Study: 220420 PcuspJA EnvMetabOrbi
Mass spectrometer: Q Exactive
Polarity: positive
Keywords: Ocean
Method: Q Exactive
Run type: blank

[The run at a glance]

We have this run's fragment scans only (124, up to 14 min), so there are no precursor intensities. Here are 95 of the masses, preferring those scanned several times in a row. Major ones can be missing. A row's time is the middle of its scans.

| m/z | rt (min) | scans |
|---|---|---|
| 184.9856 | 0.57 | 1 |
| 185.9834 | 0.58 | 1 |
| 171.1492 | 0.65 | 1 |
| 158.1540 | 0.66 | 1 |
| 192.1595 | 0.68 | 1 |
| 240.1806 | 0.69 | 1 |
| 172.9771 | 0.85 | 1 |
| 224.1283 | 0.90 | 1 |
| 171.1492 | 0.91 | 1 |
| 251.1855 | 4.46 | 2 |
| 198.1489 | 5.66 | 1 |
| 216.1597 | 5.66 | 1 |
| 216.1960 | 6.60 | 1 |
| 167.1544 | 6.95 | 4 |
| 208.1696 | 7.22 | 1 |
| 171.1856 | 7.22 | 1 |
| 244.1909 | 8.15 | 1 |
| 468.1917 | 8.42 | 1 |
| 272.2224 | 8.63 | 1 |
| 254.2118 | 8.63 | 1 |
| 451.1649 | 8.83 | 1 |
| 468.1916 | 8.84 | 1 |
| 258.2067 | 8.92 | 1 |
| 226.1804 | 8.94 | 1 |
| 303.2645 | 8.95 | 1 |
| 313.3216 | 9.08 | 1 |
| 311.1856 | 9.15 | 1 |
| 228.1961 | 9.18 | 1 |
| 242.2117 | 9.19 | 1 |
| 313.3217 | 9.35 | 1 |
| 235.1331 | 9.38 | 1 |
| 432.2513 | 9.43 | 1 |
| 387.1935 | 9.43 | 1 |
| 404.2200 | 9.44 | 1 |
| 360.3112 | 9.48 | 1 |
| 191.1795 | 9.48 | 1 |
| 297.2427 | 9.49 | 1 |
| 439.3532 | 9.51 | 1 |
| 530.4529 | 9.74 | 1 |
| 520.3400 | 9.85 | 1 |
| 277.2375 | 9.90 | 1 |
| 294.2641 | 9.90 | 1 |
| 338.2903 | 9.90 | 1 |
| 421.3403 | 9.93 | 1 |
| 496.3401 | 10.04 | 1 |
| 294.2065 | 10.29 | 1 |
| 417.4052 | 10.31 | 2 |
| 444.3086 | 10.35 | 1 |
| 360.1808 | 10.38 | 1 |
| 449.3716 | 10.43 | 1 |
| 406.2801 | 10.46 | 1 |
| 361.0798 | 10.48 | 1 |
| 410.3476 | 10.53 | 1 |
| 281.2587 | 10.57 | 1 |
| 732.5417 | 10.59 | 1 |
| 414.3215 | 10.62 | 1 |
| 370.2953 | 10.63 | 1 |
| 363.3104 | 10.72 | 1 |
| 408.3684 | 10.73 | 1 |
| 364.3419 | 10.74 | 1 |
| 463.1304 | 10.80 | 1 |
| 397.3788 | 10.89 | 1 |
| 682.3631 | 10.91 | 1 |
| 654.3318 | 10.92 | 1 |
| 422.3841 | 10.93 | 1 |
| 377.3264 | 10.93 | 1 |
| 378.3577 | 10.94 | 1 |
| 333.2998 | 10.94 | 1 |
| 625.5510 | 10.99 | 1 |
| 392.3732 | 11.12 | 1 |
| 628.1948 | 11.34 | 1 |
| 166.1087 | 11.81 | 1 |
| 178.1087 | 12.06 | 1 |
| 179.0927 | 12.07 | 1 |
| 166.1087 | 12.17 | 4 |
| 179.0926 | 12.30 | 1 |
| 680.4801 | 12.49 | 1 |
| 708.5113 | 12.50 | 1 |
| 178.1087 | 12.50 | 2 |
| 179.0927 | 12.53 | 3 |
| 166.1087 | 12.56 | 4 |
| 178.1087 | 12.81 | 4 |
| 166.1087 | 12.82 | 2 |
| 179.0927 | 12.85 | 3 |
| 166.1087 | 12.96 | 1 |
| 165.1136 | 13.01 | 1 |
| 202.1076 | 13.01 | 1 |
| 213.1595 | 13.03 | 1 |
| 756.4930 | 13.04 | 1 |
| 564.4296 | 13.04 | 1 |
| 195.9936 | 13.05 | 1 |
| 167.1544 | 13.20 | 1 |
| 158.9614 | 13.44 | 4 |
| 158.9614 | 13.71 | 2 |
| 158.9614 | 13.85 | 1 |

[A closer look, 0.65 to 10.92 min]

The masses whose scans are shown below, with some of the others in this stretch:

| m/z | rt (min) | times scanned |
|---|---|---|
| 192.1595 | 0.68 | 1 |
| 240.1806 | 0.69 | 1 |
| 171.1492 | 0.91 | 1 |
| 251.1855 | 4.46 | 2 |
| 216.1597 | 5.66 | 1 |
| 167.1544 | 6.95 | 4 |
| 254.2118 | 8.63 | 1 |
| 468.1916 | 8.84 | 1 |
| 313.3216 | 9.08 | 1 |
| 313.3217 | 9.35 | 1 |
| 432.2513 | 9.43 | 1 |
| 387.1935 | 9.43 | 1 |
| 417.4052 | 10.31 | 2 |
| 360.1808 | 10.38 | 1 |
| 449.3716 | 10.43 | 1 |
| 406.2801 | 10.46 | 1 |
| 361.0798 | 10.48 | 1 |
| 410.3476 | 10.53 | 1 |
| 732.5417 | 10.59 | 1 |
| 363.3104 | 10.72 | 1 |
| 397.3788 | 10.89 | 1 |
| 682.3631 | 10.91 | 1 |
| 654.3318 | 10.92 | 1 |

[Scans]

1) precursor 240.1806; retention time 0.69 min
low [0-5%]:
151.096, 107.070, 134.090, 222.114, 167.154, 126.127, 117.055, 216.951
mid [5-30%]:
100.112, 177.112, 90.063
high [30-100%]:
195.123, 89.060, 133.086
[M+NH4]+ of C10H22O5, probably 3,6,9,12-Tetraoxatetradecan-1-ol, CCOCCOCCOCCOCCO. Confidence 0.72. Likely class: Organooxygen compounds.
Ranked candidates for C10H22O5 [M+NH4]+: 3,6,9,12-Tetraoxatetradecan-1-ol, CCOCCOCCOCCOCCO 0.72; other 0.28
Fragment ions: 195.123 = C8H19O5+; 177.112 = C8H17O4+; 151.096 = C6H15O4+ (*OCCOCCOCCO); 107.070 = C4H11O3+ (*OCCOCCO); 89.060 = C4H9O2+

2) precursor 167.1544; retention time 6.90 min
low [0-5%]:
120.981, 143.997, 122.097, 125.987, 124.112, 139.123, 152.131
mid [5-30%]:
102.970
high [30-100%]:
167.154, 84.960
Ion formula probably C10H19N2+. This spectrum alone may not be enough to confirm it.

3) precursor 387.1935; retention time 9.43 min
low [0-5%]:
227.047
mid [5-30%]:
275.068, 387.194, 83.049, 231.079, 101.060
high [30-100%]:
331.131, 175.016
Losses from the precursor: C4H8 to 331.131. Tentative formulas, best first: C19H32O6P+ 0.58; C24H28NaO3+ 0.08. Under C19H32O6P+: assigned ions: 331.131 C15H24O6P+, 275.068 C11H16O6P+, 231.079 C10H16O4P+, 175.016 C6H8O4P+, 101.060 C5H9O2+, 83.049 C5H7O+.

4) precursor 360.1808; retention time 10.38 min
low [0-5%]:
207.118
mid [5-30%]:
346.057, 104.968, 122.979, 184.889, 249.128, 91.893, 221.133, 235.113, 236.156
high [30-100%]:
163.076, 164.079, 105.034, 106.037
Ion formula probably C20H26NO5+. This spectrum alone may not be enough to confirm it. Some main peaks are unassigned, so the spectrum may be mixed.

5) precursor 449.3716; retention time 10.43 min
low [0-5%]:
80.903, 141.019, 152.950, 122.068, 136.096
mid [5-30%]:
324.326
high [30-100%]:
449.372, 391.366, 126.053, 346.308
Tentatively carboxymethyl-dimethyl-[3-(octadecanoylamino)propyl]azanium, CCCCCCCCCCCCCCCCCC(=O)NCCC[N+](C)(C)CC(=O)[O-] or a related isomer (C25H50N2O3, [M+Na]+). Confidence 0.58.
Fragment ions: 449.372 = precursor; 391.366 = C23H48N2NaO+; 346.308 = C21H41NNaO+; 324.326 = C21H42NO+; 126.053 = C4H9NNaO2+

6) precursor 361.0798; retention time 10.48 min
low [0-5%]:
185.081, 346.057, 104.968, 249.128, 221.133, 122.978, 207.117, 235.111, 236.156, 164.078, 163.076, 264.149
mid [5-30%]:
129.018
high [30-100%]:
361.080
Fragments with one fitting formula: 129.018 C5H5O4+. Tentative formulas, best first: C13H18N2O8P+ 0.15.

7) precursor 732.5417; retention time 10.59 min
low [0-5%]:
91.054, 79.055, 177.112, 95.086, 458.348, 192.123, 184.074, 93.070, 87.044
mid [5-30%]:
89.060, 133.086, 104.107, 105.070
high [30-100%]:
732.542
Fragments with one fitting formula: 133.086 C6H13O3+, 105.070 C8H9+, 104.107 C5H14NO+, 95.086 C7H11+, 93.070 C7H9+, 91.054 C7H7+, 89.060 C4H9O2+, 87.044 C4H7O2+, 79.055 C6H7+. Commonly read as 133.086 (polyethylene glycol unit), 104.107 (choline), 91.054 (benzyl or tropylium), though other structures fit.

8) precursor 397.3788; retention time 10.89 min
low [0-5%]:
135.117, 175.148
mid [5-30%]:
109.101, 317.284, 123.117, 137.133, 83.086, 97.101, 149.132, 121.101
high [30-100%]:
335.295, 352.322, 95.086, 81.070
Losses from the precursor: C2H7N to 352.322. Fragments with one fitting formula: 149.132 C11H17+, 137.133 C10H17+, 123.117 C9H15+, 121.101 C9H13+, 109.101 C8H13+, 97.101 C7H13+, 95.086 C7H11+, 83.086 C6H11+, 81.070 C6H9+. Tentative formulas, best first: C24H49N2O2+ 0.18.

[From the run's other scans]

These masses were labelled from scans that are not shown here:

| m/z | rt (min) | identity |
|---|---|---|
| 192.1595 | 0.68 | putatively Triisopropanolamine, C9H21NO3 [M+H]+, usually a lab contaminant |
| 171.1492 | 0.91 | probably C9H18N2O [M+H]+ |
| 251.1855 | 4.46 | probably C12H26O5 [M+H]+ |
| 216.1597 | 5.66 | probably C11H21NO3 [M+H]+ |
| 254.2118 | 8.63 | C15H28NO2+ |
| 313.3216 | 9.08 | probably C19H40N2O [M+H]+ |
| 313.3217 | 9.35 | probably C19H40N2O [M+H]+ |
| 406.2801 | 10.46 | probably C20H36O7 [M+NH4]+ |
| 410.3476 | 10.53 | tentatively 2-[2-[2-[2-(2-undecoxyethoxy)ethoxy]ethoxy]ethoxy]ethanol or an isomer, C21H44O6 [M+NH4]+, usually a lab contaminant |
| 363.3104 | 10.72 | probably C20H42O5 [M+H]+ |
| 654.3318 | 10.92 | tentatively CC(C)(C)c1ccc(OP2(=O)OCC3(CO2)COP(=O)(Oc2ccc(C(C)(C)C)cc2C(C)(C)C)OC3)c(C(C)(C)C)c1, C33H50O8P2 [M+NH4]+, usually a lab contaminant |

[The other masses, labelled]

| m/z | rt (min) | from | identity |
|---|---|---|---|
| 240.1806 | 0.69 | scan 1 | likely 3,6,9,12-Tetraoxatetradecan-1-ol, C10H22O5 [M+NH4]+, usually a lab contaminant |
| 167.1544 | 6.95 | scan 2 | tentatively C10H19N2+ |
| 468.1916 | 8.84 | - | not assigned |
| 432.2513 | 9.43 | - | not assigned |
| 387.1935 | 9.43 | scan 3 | not assigned |
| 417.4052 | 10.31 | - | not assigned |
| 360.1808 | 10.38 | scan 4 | tentatively C20H26NO5+ (the spectrum may be mixed) |
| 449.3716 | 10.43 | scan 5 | tentatively carboxymethyl-dimethyl-[3-(octadecanoylamino)propyl]azanium or an isomer, C25H50N2O3 [M+Na]+, usually a lab contaminant |
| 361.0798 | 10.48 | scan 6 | not assigned |
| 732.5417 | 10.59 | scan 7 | not assigned |
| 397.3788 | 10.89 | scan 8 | not assigned |
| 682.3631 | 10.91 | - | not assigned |